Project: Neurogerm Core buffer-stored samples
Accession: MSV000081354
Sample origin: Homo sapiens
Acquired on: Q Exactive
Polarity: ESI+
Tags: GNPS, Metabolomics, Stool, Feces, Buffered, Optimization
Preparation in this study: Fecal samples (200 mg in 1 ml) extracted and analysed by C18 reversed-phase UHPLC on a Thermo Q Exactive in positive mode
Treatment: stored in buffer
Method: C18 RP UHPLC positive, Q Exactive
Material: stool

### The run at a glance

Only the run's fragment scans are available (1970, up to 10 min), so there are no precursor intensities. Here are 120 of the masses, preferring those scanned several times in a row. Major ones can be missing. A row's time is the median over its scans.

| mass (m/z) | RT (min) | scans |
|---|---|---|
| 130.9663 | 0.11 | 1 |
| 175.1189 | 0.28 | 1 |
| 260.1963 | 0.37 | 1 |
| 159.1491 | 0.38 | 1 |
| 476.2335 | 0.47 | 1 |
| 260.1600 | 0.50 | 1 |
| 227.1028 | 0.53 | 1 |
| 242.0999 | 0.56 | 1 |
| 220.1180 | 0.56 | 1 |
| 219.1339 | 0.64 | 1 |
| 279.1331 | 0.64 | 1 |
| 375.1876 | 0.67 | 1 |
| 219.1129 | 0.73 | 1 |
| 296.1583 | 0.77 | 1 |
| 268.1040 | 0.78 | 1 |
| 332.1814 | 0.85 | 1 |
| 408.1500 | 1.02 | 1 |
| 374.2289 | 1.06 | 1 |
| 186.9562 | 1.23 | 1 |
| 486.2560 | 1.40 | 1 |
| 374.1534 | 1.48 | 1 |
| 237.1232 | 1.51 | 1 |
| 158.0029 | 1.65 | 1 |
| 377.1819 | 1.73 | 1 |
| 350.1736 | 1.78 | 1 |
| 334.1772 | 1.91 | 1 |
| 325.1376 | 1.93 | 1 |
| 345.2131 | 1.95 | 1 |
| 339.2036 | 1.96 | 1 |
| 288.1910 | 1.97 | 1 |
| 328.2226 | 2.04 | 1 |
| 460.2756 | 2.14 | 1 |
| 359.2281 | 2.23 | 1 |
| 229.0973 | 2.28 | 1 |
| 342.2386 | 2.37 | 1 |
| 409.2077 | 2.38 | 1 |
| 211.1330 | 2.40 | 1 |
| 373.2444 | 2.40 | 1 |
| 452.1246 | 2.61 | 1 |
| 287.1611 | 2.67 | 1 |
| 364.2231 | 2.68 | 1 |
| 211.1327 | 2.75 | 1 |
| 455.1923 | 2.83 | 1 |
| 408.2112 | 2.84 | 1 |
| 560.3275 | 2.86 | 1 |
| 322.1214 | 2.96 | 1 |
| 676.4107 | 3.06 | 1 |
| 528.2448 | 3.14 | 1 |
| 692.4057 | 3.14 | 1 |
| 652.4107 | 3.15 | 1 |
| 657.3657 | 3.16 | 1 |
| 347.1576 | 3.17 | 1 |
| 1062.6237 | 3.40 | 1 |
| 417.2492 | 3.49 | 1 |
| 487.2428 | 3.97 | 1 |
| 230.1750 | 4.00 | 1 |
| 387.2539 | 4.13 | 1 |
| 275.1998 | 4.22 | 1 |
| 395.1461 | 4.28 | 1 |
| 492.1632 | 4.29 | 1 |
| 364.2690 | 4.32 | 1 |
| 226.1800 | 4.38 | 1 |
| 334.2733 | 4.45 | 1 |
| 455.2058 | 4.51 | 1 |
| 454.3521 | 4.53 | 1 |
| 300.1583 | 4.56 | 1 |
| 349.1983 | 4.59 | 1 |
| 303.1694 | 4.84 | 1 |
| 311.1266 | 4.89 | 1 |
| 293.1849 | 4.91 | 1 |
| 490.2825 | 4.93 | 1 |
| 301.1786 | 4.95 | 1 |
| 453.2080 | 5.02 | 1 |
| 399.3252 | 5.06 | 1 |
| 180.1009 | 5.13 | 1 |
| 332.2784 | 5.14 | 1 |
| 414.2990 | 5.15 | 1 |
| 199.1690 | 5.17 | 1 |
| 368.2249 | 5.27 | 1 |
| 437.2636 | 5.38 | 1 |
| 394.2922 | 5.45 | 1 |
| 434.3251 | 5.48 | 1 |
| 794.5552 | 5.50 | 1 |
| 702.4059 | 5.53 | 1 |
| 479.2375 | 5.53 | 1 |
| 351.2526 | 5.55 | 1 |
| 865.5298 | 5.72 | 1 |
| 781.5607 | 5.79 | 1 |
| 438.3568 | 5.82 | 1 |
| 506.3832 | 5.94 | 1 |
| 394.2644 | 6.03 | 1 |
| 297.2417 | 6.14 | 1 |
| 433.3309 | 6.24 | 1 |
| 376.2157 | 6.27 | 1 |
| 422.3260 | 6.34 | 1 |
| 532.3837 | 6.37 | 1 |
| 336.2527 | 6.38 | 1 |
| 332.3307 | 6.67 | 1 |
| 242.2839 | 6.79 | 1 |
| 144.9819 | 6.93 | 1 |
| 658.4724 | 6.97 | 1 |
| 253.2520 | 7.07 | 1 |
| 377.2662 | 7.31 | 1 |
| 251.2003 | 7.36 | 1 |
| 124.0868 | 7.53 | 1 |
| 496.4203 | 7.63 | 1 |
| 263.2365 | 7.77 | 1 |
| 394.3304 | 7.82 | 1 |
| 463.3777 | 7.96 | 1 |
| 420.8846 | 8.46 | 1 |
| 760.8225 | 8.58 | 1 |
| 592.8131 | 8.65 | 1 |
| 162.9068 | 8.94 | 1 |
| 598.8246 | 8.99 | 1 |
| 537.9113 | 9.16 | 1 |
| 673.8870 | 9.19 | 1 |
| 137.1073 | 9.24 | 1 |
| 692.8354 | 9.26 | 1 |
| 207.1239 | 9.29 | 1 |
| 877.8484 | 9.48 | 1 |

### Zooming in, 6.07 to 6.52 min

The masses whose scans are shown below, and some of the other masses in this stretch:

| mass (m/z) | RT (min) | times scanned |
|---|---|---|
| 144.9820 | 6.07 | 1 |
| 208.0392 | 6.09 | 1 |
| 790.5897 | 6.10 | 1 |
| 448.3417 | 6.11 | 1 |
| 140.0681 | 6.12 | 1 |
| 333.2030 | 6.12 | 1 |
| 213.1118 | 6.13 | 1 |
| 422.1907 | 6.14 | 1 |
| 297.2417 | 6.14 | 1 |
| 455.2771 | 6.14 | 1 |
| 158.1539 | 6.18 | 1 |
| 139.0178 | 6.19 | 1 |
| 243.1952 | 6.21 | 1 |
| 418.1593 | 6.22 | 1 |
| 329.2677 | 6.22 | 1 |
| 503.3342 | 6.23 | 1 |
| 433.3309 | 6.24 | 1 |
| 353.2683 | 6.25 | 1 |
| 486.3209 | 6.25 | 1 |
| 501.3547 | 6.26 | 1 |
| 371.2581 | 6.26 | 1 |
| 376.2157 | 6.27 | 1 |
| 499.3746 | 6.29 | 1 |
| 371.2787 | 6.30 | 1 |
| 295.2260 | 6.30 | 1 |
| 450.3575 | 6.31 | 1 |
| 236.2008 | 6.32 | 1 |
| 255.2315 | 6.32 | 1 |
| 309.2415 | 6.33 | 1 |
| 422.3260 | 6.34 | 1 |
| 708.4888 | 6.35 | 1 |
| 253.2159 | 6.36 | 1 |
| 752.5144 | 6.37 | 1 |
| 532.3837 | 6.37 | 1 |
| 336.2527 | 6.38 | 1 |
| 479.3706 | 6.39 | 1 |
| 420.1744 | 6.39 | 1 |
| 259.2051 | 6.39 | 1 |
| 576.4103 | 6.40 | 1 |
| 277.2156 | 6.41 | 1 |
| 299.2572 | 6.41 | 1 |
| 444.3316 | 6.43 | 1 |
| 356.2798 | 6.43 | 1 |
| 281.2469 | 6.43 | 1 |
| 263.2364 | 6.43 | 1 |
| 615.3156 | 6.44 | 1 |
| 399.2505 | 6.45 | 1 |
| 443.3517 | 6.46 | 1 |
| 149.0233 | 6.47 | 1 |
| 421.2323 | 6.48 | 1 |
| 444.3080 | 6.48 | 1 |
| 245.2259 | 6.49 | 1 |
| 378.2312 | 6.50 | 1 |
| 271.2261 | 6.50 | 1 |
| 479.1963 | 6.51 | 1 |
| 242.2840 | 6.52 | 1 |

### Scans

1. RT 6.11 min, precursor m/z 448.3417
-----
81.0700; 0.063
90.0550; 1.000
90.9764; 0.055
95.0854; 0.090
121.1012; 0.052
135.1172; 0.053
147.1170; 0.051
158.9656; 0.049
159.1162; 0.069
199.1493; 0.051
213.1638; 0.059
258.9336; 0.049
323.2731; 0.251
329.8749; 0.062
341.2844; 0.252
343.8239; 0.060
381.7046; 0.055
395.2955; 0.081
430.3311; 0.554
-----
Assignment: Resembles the [M+H]+ spectrum of Lithocholyl-proline (CC(CCC(=O)N1CCCC1C(=O)O)C1CCC2C3CCC4CC(O)CCC4(C)C3CCC12C, m/z 474.3578); the precursor differs by -C2H2. Formula C27H45NO4, [M+H]+. The formula is firmer than the structure.
Fragment ions: m/z 430.3311 C27H44NO3+ (loss of H2O); m/z 341.2844 C24H37O+; m/z 323.2731 C24H35+; m/z 213.1638 C16H21+; m/z 159.1162 C12H15+; m/z 147.1170 C11H15+; m/z 135.1172 C10H15+; m/z 121.1012 C9H13+; m/z 95.0854 C7H11+; m/z 90.0550 C3H8NO2+; m/z 81.0700 C6H9+

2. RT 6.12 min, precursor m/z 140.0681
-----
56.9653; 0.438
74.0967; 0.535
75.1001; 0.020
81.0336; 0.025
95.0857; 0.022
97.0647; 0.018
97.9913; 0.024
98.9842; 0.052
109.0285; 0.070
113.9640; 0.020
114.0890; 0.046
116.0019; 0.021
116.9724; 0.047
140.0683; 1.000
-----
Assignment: Best ion formula, uncertain: C5H11NNaO2+. Another ion of the same compound would help confirm this.

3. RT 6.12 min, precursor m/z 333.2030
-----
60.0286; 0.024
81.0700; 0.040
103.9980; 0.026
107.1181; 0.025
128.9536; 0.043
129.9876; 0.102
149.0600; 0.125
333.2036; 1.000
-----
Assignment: Best ion formula, uncertain: C18H30NaO4+. This scan alone may not settle the call.

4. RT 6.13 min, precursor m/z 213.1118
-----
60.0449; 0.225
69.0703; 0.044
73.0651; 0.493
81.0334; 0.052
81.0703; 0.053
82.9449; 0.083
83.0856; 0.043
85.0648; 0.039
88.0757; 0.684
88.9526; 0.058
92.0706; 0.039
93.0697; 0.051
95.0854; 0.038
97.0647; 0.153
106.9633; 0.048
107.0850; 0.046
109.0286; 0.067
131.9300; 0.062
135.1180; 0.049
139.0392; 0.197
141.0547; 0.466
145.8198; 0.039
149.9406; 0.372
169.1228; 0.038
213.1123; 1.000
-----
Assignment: Best ion formula, uncertain: C11H17O4+.

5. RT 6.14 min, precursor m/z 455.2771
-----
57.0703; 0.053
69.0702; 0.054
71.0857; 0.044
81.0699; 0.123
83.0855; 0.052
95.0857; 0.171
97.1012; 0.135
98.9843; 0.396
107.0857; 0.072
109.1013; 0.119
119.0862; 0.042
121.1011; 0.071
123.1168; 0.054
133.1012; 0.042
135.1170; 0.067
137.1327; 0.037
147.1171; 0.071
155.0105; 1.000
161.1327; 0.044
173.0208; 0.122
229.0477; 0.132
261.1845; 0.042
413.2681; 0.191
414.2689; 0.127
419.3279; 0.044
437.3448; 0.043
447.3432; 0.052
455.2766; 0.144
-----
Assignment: A weak lead: LPG O-15:1, C21H43O8P, [M+H]+.
Fragment ions: m/z 455.2766 C21H44O8P+ (precursor); m/z 413.2681 C19H42O7P+ (loss of C2H2O); m/z 229.0477 C6H14O7P+; m/z 173.0208 C3H10O6P+; m/z 161.1327 C12H17+; m/z 155.0105 C3H8O5P+; m/z 147.1171 C11H15+; m/z 135.1170 C10H15+; m/z 133.1012 C10H13+; m/z 123.1168 C9H15+; m/z 121.1011 C9H13+; m/z 119.0862 C9H11+; m/z 109.1013 C8H13+; m/z 107.0857 C8H11+; m/z 98.9843 H4O4P+; m/z 97.1012 C7H13+; m/z 95.0857 C7H11+; m/z 83.0855 C6H11+; m/z 81.0699 C6H9+; m/z 71.0857 C5H11+; m/z 69.0702 C5H9+; m/z 57.0703 C4H9+

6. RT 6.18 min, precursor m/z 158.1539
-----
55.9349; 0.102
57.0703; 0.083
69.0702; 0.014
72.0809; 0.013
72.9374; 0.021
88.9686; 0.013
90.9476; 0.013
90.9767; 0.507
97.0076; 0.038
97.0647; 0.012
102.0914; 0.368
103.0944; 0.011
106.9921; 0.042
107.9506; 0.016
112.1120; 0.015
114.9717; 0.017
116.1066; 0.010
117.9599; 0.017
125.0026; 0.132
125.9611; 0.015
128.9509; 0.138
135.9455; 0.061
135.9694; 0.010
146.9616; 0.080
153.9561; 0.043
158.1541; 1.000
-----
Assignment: Likely formula C9H19NO ([M+H]+, ion C9H20NO+).

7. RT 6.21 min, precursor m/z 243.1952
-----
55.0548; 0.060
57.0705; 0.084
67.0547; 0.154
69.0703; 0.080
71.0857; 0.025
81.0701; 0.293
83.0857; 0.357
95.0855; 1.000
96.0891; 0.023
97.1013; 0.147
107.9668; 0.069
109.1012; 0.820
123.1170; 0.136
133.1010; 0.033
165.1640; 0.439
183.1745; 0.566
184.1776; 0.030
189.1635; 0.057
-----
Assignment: The ion is C14H27O3+.
Structure candidates for C14H26O3 [M+H]+, most likely first: [(Z)-12-hydroxydodec-9-enyl] acetate, CC(=O)OCCCCCCCCC=CCCO: 0.15; not listed: 0.85
Fragment ions: m/z 189.1635 C14H21+ (loss of 3 H2O); m/z 183.1745 C12H23O+ (loss of C2H4O2); m/z 165.1640 C12H21+ (loss of C2H6O3); m/z 123.1170 C9H15+; m/z 109.1012 C8H13+; m/z 97.1013 C7H13+; m/z 95.0855 C7H11+; m/z 83.0857 C6H11+; m/z 81.0701 C6H9+; m/z 69.0703 C5H9+; m/z 67.0547 C5H7+; m/z 57.0705 C4H9+; m/z 55.0548 C4H7+

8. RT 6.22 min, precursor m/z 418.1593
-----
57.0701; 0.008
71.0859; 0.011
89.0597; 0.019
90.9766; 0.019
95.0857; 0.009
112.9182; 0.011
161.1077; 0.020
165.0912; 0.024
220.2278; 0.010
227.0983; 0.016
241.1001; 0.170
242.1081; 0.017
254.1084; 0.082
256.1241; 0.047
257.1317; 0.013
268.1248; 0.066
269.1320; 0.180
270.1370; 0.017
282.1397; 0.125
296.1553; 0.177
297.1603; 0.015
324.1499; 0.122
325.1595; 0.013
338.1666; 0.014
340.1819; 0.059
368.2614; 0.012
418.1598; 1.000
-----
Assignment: Best ion formula, uncertain: C21H25FN3O3S+.
Fragment ions: m/z 418.1598 C21H25FN3O3S+ (precursor); m/z 340.1819 C20H23FN3O+ (loss of CH2O2S); m/z 338.1666 C20H21FN3O+ (loss of CH4O2S); m/z 324.1499 C19H19FN3O+ (loss of C2H6O2S); m/z 296.1553 C18H19FN3+; m/z 282.1397 C17H17FN3+; m/z 268.1248 C16H15FN3+; m/z 256.1241 C15H15FN3+; m/z 254.1084 C15H13FN3+; m/z 242.1081 C14H13FN3+; m/z 227.0983 C14H12FN2+; m/z 95.0857 C7H11+; m/z 71.0859 C5H11+; m/z 57.0701 C4H9+

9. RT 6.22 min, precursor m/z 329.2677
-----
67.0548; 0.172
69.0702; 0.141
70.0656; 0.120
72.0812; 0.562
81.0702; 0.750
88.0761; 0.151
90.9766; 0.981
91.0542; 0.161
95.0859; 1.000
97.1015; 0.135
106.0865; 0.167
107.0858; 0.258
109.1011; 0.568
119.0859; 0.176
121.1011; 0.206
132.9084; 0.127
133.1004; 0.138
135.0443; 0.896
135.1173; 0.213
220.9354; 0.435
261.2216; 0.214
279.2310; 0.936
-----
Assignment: Low-mass fragments fit 121.1011 C9H13+, 119.0859 C9H11+, 109.1011 C8H13+, 107.0858 C8H11+, 106.0865 C4H12NO2+, 97.1015 C7H13+, 95.0859 C7H11+, 91.0542 C7H7+, 88.0761 C4H10NO+, 81.0702 C6H9+, 72.0812 C4H10N+, 70.0656 C4H8N+, 69.0702 C5H9+, 67.0548 C5H7+. Often a marker: 91.0542 (benzyl or tropylium); isomers are possible.

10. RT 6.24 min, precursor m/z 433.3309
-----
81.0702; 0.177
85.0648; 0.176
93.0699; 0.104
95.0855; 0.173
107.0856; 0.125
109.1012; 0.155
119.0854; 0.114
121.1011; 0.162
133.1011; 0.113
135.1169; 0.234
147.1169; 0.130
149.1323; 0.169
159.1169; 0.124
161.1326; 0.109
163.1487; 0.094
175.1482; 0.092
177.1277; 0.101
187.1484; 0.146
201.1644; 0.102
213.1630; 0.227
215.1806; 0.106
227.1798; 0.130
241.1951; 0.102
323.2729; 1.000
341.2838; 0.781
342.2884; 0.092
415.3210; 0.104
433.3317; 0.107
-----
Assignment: The ion is C27H45O4+.
Fragment ions: m/z 433.3317 C27H45O4+ (precursor); m/z 415.3210 C27H43O3+ (loss of H2O); m/z 341.2838 C24H37O+ (loss of C3H8O3); m/z 323.2729 C24H35+; m/z 241.1951 C18H25+; m/z 227.1798 C17H23+; m/z 213.1630 C16H21+; m/z 201.1644 C15H21+; m/z 187.1484 C14H19+; m/z 177.1277 C12H17O+; m/z 175.1482 C13H19+; m/z 163.1487 C12H19+; m/z 161.1326 C12H17+; m/z 159.1169 C12H15+; m/z 149.1323 C11H17+; m/z 147.1169 C11H15+; m/z 135.1169 C10H15+; m/z 133.1011 C10H13+; m/z 121.1011 C9H13+; m/z 119.0854 C9H11+; m/z 109.1012 C8H13+; m/z 107.0856 C8H11+; m/z 95.0855 C7H11+; m/z 93.0699 C7H9+; m/z 85.0648 C5H9O+; m/z 81.0702 C6H9+

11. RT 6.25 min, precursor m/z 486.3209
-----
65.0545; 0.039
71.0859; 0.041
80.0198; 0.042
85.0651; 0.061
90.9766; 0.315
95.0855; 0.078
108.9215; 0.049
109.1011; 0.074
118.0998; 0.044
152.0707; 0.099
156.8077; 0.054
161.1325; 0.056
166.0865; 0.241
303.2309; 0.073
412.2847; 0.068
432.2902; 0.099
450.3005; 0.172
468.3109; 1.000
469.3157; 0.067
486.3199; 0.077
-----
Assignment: Best ion formula, uncertain: C29H44NO5+.
Structure candidates for C29H43NO5 [M+H]+, most likely first: CC12CCC3C(CCC4(O)CC(O)CCC34C=NC3CCCCC3)C1(O)CCC2C1=CC(=O)OC1: 0.10; not listed: 0.90
Fragment ions: m/z 486.3199 C29H44NO5+ (precursor); m/z 468.3109 C29H42NO4+ (loss of H2O); m/z 450.3005 C29H40NO3+ (loss of 2 H2O); m/z 432.2902 C29H38NO2+ (loss of 3 H2O); m/z 412.2847 C26H38NO3+ (loss of C3H6O2); m/z 303.2309 C20H31O2+; m/z 166.0865 C9H12NO2+; m/z 161.1325 C12H17+; m/z 152.0707 C8H10NO2+; m/z 109.1011 C8H13+; m/z 95.0855 C7H11+; m/z 85.0651 C5H9O+; m/z 71.0859 C5H11+

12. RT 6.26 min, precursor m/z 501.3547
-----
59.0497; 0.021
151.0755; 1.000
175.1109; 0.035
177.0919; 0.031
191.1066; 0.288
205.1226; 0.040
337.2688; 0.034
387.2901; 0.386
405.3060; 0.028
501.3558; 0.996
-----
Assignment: Best ion formula, uncertain: C29H50NaO5+. Another ion of the same compound would help confirm this.
Fragment ions: m/z 501.3558 C29H50NaO5+ (precursor); m/z 387.2901 C25H39O3+; m/z 205.1226 C13H17O2+; m/z 191.1066 C12H15O2+; m/z 151.0755 C9H11O2+

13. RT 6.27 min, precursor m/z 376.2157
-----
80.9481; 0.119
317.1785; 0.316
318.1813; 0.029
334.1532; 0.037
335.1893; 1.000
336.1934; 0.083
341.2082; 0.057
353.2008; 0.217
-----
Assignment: Tentative formulas, best first: C18H34NO5S+ 0.22.

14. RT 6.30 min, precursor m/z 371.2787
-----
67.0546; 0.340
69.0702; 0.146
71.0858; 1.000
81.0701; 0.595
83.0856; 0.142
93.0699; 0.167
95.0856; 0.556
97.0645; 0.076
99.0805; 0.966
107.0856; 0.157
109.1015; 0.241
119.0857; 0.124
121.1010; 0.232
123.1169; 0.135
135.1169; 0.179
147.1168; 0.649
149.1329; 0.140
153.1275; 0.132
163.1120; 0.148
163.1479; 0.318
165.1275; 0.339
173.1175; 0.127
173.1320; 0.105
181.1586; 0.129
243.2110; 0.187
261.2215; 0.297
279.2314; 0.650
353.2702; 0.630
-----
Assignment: Likely the lipid MG 18:2;O (C21H38O5, [M+H]+).
Fragment ions: m/z 353.2702 C21H37O4+ (loss of H2O); m/z 279.2314 C18H31O2+ (loss of C3H8O3); m/z 261.2215 C18H29O+; m/z 243.2110 C18H27+; m/z 181.1586 C12H21O+; m/z 173.1320 C13H17+; m/z 173.1175 C9H17O3+; m/z 165.1275 C11H17O+; m/z 163.1479 C12H19+; m/z 163.1120 C11H15O+; m/z 153.1275 C10H17O+; m/z 149.1329 C11H17+; m/z 147.1168 C11H15+; m/z 135.1169 C10H15+; m/z 123.1169 C9H15+; m/z 121.1010 C9H13+; m/z 119.0857 C9H11+; m/z 109.1015 C8H13+; m/z 107.0856 C8H11+; m/z 99.0805 C6H11O+; m/z 97.0645 C6H9O+; m/z 95.0856 C7H11+; m/z 93.0699 C7H9+; m/z 83.0856 C6H11+; m/z 81.0701 C6H9+; m/z 71.0858 C5H11+; m/z 69.0702 C5H9+; m/z 67.0546 C5H7+

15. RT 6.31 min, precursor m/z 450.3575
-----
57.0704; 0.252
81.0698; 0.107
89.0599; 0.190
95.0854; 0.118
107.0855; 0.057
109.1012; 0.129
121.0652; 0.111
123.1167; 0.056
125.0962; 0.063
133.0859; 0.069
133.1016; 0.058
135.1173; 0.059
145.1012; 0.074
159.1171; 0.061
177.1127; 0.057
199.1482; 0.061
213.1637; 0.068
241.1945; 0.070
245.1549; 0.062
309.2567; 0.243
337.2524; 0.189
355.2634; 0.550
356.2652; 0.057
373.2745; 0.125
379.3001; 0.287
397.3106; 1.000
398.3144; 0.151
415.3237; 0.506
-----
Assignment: Best ion formula, uncertain: C27H48NO4+. Likely class: Steroids and steroid derivatives.
Structure candidates for C27H44O4 [M+NH4]+, most likely first: Calcitetrol, C=C1C(=CC=C2CCCC3(C)C2CCC3C(C)CCC(O)C(C)(C)O)CC(O)CC1O: 0.25; 1alpha,23S,25-trihydroxycholecalciferol, C=C1C(=CC=C2CCCC3(C)C2CCC3C(C)CC(O)CC(C)(C)O)CC(O)CC1O: 0.10; not listed: 0.65
Fragment ions: m/z 397.3106 C27H41O2+ (loss of 2 H2O + NH3); m/z 379.3001 C27H39O+; m/z 373.2745 C24H37O3+; m/z 355.2634 C24H35O2+; m/z 337.2524 C24H33O+; m/z 241.1945 C18H25+; m/z 213.1637 C16H21+; m/z 199.1482 C15H19+; m/z 159.1171 C12H15+; m/z 145.1012 C11H13+; m/z 135.1173 C10H15+; m/z 133.1016 C10H13+; m/z 125.0962 C8H13O+; m/z 123.1167 C9H15+; m/z 121.0652 C8H9O+; m/z 109.1012 C8H13+; m/z 107.0855 C8H11+; m/z 95.0854 C7H11+; m/z 81.0698 C6H9+; m/z 57.0704 C4H9+

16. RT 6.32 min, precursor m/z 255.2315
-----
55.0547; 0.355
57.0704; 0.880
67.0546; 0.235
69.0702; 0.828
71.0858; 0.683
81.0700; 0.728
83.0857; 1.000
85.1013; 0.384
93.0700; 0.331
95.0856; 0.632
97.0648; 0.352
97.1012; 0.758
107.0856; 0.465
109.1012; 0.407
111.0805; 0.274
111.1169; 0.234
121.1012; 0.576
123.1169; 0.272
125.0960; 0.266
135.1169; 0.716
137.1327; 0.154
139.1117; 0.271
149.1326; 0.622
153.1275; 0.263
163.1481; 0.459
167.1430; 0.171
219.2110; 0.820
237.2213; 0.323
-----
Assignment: The ion is C16H31O2+. Likely class: Fatty Acyls.
Fragment ions: m/z 237.2213 C16H29O+ (loss of H2O); m/z 219.2110 C16H27+ (loss of 2 H2O); m/z 167.1430 C11H19O+ (loss of C5H12O); m/z 153.1275 C10H17O+; m/z 139.1117 C9H15O+; m/z 137.1327 C10H17+; m/z 135.1169 C10H15+; m/z 125.0960 C8H13O+; m/z 123.1169 C9H15+; m/z 121.1012 C9H13+; m/z 111.1169 C8H15+; m/z 111.0805 C7H11O+; m/z 109.1012 C8H13+; m/z 107.0856 C8H11+; m/z 97.1012 C7H13+; m/z 97.0648 C6H9O+; m/z 95.0856 C7H11+; m/z 93.0700 C7H9+; m/z 85.1013 C6H13+; m/z 83.0857 C6H11+; m/z 81.0700 C6H9+; m/z 71.0858 C5H11+; m/z 69.0702 C5H9+; m/z 67.0546 C5H7+; m/z 57.0704 C4H9+; m/z 55.0547 C4H7+

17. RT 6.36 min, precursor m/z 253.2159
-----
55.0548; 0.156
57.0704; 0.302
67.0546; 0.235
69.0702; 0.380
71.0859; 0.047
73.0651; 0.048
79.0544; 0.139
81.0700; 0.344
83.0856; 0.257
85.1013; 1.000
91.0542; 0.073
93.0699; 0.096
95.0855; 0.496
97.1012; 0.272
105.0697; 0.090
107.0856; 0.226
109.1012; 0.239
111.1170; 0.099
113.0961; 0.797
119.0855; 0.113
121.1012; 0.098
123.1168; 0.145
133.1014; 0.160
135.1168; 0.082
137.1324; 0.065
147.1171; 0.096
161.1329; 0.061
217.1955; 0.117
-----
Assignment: The ion is C16H29O2+.
Structure candidates for C16H30O3 [M+H-H2O]+, most likely first: 10-keto palmitic acid, CCCCCCC(=O)CCCCCCCCC(=O)O: 0.52; not listed: 0.48
Fragment ions: m/z 217.1955 C16H25+ (loss of 2 H2O); m/z 137.1324 C10H17+; m/z 135.1168 C10H15+; m/z 133.1014 C10H13+; m/z 123.1168 C9H15+; m/z 121.1012 C9H13+; m/z 119.0855 C9H11+; m/z 113.0961 C7H13O+; m/z 111.1170 C8H15+; m/z 109.1012 C8H13+; m/z 107.0856 C8H11+; m/z 105.0697 C8H9+; m/z 97.1012 C7H13+; m/z 95.0855 C7H11+; m/z 93.0699 C7H9+; m/z 91.0542 C7H7+; m/z 85.1013 C6H13+; m/z 83.0856 C6H11+; m/z 81.0700 C6H9+; m/z 79.0544 C6H7+; m/z 73.0651 C4H9O+; m/z 71.0859 C5H11+; m/z 69.0702 C5H9+; m/z 67.0546 C5H7+; m/z 57.0704 C4H9+; m/z 55.0548 C4H7+

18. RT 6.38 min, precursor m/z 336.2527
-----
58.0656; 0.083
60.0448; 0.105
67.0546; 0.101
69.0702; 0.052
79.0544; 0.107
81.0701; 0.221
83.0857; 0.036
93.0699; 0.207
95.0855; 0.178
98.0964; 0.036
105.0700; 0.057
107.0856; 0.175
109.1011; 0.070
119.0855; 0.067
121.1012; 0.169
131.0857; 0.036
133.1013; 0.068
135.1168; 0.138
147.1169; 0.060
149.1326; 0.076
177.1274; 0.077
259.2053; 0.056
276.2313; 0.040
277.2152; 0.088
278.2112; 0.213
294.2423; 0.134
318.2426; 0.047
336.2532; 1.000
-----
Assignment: The ion is C20H34NO3+.
Fragment ions: m/z 336.2532 C20H34NO3+ (precursor); m/z 318.2426 C20H32NO2+ (loss of H2O); m/z 294.2423 C18H32NO2+ (loss of C2H2O); m/z 278.2112 C17H28NO2+ (loss of C3H6O); m/z 277.2152 C18H29O2+ (loss of C2H5NO); m/z 276.2313 C18H30NO+ (loss of C2H4O2); m/z 259.2053 C18H27O+ (loss of C2H7NO2); m/z 177.1274 C12H17O+; m/z 149.1326 C11H17+; m/z 147.1169 C11H15+; m/z 135.1168 C10H15+; m/z 133.1013 C10H13+; m/z 131.0857 C10H11+; m/z 121.1012 C9H13+; m/z 119.0855 C9H11+; m/z 109.1011 C8H13+; m/z 107.0856 C8H11+; m/z 105.0700 C8H9+; m/z 98.0964 C6H12N+; m/z 95.0855 C7H11+; m/z 93.0699 C7H9+; m/z 83.0857 C6H11+; m/z 81.0701 C6H9+; m/z 79.0544 C6H7+; m/z 69.0702 C5H9+; m/z 67.0546 C5H7+; m/z 60.0448 C2H6NO+; m/z 58.0656 C3H8N+

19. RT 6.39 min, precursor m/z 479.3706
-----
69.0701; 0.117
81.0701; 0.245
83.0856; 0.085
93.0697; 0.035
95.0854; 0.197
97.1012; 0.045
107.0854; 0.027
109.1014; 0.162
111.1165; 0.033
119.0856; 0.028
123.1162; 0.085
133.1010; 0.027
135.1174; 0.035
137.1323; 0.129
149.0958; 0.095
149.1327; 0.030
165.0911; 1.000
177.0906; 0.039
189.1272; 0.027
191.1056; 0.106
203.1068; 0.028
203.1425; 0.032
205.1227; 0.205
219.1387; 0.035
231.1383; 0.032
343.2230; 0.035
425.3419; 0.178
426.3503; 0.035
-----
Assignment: Likely formula C29H50O5 ([M+H]+, ion C29H51O5+). Likely class: Prenol lipids.
Fragment ions: m/z 425.3419 C29H45O2+ (loss of 3 H2O); m/z 205.1227 C13H17O2+; m/z 165.0911 C10H13O2+; m/z 149.0958 C10H13O+; m/z 137.1323 C10H17+; m/z 123.1162 C9H15+; m/z 109.1014 C8H13+; m/z 97.1012 C7H13+; m/z 95.0854 C7H11+; m/z 83.0856 C6H11+; m/z 81.0701 C6H9+; m/z 69.0701 C5H9+

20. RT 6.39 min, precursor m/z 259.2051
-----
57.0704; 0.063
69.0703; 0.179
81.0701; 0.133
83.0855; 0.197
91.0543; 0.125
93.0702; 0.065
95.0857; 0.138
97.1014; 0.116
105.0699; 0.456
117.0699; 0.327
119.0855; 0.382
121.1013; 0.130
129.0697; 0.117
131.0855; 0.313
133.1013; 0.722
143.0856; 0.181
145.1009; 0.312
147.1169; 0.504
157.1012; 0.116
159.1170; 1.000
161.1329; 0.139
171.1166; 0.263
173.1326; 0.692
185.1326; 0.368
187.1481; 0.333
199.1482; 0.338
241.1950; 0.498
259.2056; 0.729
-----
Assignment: The ion is C18H27O+.
Fragment ions: m/z 259.2056 C18H27O+ (precursor); m/z 241.1950 C18H25+ (loss of H2O); m/z 199.1482 C15H19+ (loss of C3H8O); m/z 187.1481 C14H19+ (loss of C4H8O); m/z 185.1326 C14H17+ (loss of C4H10O); m/z 173.1326 C13H17+ (loss of C5H10O); m/z 171.1166 C13H15+ (loss of C5H12O); m/z 161.1329 C12H17+ (loss of C6H10O); m/z 159.1170 C12H15+; m/z 157.1012 C12H13+; m/z 147.1169 C11H15+; m/z 145.1009 C11H13+; m/z 143.0856 C11H11+; m/z 133.1013 C10H13+; m/z 131.0855 C10H11+; m/z 129.0697 C10H9+; m/z 121.1013 C9H13+; m/z 119.0855 C9H11+; m/z 117.0699 C9H9+; m/z 105.0699 C8H9+; m/z 97.1014 C7H13+; m/z 95.0857 C7H11+; m/z 93.0702 C7H9+; m/z 91.0543 C7H7+; m/z 83.0855 C6H11+; m/z 81.0701 C6H9+; m/z 69.0703 C5H9+; m/z 57.0704 C4H9+

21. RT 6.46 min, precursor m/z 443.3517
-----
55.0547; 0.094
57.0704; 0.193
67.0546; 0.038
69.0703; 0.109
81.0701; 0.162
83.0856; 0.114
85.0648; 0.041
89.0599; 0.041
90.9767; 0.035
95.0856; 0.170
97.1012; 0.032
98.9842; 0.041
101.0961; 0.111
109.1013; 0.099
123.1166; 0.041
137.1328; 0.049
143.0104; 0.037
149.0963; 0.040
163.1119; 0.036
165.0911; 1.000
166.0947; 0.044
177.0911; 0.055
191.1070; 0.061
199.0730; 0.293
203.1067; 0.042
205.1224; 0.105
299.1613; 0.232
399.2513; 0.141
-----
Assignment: Best ion formula, uncertain: C29H47O3+.
Structure candidates for C29H46O3 [M+H]+, most likely first: CC(C)=CCCC(C)=CCCC(C)=CCCC(C)(O)CCc1c(C)c(O)c(C)c(C)c1O: 0.11; CC(=CCCC1(C)CCc2c(C)c(O)c(C)c(C)c2O1)CCC=C(C)CCCC(C)(C)O (in silico): 0.03; not listed: 0.86
Fragment ions: m/z 205.1224 C13H17O2+; m/z 203.1067 C13H15O2+; m/z 191.1070 C12H15O2+; m/z 177.0911 C11H13O2+; m/z 165.0911 C10H13O2+; m/z 137.1328 C10H17+; m/z 123.1166 C9H15+; m/z 109.1013 C8H13+; m/z 101.0961 C6H13O+; m/z 95.0856 C7H11+; m/z 85.0648 C5H9O+; m/z 83.0856 C6H11+; m/z 81.0701 C6H9+; m/z 69.0703 C5H9+; m/z 57.0704 C4H9+; m/z 55.0547 C4H7+

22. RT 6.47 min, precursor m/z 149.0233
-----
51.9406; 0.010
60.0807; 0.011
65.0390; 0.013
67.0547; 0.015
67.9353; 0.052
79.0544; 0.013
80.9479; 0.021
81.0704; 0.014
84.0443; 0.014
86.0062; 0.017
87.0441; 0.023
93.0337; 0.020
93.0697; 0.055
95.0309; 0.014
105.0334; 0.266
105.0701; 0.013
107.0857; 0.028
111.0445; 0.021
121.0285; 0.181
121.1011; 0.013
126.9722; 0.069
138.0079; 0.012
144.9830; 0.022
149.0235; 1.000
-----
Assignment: The ion is C8H5O3+. This scan alone may not settle the call.
Fragment ions: m/z 149.0235 C8H5O3+ (precursor); m/z 121.0285 C7H5O2+ (loss of CO); m/z 105.0334 C7H5O+ (loss of CO2); m/z 93.0337 C6H5O+ (loss of C2O2); m/z 65.0390 C5H5+ (loss of C3O3)

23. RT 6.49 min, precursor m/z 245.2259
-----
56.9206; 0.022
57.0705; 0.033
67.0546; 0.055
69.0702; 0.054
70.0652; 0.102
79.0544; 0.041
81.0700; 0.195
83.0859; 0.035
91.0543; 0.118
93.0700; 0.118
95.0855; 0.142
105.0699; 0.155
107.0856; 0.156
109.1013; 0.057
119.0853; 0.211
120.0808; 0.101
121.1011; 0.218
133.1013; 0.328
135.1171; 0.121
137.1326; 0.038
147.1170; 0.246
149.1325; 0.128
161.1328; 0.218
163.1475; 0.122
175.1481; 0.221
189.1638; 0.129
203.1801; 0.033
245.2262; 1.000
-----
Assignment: Losses from the precursor: C4H8 to 189.1638. Low-mass fragments fit 163.1475 C12H19+, 161.1328 C12H17+, 149.1325 C11H17+, 147.1170 C11H15+, 137.1326 C10H17+, 135.1171 C10H15+, 133.1013 C10H13+, 121.1011 C9H13+, 119.0853 C9H11+, 109.1013 C8H13+, 107.0856 C8H11+, 105.0699 C8H9+, 95.0855 C7H11+, 93.0700 C7H9+, 91.0543 C7H7+, 83.0859 C6H11+, 81.0700 C6H9+, 79.0544 C6H7+, 69.0702 C5H9+, 67.0546 C5H7+, 57.0705 C4H9+. Often a marker: 91.0543 (benzyl or tropylium); isomers are possible.

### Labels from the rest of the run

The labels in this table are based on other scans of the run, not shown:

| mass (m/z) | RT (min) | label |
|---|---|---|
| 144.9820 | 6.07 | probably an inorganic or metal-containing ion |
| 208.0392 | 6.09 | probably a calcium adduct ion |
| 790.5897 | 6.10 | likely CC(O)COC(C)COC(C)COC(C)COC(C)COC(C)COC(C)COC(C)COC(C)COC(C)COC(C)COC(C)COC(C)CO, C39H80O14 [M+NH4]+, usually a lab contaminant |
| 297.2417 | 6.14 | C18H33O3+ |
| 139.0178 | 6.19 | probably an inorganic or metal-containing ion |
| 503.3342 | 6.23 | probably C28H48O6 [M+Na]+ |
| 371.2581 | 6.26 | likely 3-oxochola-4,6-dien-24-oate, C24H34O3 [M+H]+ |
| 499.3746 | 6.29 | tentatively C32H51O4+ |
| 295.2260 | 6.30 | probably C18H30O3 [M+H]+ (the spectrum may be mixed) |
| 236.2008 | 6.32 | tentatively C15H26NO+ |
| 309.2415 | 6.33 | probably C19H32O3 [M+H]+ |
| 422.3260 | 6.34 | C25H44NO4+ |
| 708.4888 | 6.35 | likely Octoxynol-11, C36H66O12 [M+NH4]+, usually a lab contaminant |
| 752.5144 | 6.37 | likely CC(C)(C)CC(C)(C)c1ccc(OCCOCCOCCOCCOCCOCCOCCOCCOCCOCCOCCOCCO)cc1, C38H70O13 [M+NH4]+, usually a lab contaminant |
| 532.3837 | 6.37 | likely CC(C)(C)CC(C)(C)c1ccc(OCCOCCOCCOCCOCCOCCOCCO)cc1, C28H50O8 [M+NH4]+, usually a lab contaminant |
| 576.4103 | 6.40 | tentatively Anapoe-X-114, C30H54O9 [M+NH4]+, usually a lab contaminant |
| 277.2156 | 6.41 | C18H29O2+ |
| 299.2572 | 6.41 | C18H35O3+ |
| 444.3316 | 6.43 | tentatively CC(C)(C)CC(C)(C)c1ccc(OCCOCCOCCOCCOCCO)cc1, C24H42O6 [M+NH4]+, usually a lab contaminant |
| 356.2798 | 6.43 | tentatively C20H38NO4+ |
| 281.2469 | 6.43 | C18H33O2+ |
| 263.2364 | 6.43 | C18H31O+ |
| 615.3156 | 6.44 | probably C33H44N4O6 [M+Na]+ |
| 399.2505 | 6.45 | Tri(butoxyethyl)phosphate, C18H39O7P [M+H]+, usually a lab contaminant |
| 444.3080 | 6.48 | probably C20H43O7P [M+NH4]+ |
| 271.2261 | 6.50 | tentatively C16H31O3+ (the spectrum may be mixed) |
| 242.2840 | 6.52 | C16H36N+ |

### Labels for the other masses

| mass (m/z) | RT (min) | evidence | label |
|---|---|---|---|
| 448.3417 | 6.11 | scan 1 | probably C27H45NO4 [M+H]+ |
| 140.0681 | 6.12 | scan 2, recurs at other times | tentatively C5H11NNaO2+ (perhaps background, or a peak's tail) |
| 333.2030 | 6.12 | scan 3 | tentatively C18H30NaO4+ |
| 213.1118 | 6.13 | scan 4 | tentatively C11H17O4+ |
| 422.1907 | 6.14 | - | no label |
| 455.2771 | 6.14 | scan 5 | tentatively LPG O-15:1, C21H43O8P [M+H]+ |
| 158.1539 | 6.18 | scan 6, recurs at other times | probably C9H19NO [M+H]+ (perhaps background, or a peak's tail) |
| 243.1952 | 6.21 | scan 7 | C14H27O3+ |
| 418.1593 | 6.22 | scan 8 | tentatively C21H25FN3O3S+ |
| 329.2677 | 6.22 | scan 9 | no label |
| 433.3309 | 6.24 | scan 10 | C27H45O4+ |
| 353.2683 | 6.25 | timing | probably [M+H-H2O]+ of the molecule that gives 371.2787 (likely MG 18:2;O) |
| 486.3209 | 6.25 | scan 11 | tentatively C29H44NO5+ |
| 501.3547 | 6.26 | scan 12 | tentatively C29H50NaO5+ |
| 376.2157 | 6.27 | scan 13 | no label |
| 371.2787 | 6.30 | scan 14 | likely MG 18:2;O, C21H38O5 [M+H]+ |
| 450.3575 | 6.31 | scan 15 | tentatively C27H48NO4+ |
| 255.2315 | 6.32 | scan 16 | C16H31O2+ |
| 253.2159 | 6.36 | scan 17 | C16H29O2+ |
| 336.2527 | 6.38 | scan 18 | C20H34NO3+ |
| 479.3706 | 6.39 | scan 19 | probably C29H50O5 [M+H]+ |
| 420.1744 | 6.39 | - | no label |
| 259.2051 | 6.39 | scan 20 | C18H27O+ |
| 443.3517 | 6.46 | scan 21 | tentatively C29H47O3+ |
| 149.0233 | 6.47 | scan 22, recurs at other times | probably C8H5O3+ (perhaps background, or a peak's tail) |
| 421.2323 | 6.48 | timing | probably [M+Na]+ of the molecule that gives 399.2505 (Tri(butoxyethyl)phosphate), usually a lab contaminant |
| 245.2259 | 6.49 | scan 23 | no label |
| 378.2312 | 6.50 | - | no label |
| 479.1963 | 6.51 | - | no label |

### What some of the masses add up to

- At 6.30 min, 2 masses probably come from one molecule, likely MG 18:2;O (C21H38O5): 371.2787 [M+H]+ and 353.2683 [M+H-H2O]+.
- At 6.45 min, 2 masses probably come from one molecule, Tri(butoxyethyl)phosphate (C18H39O7P), usually a lab contaminant: 399.2505 [M+H]+ and 421.2323 [M+Na]+.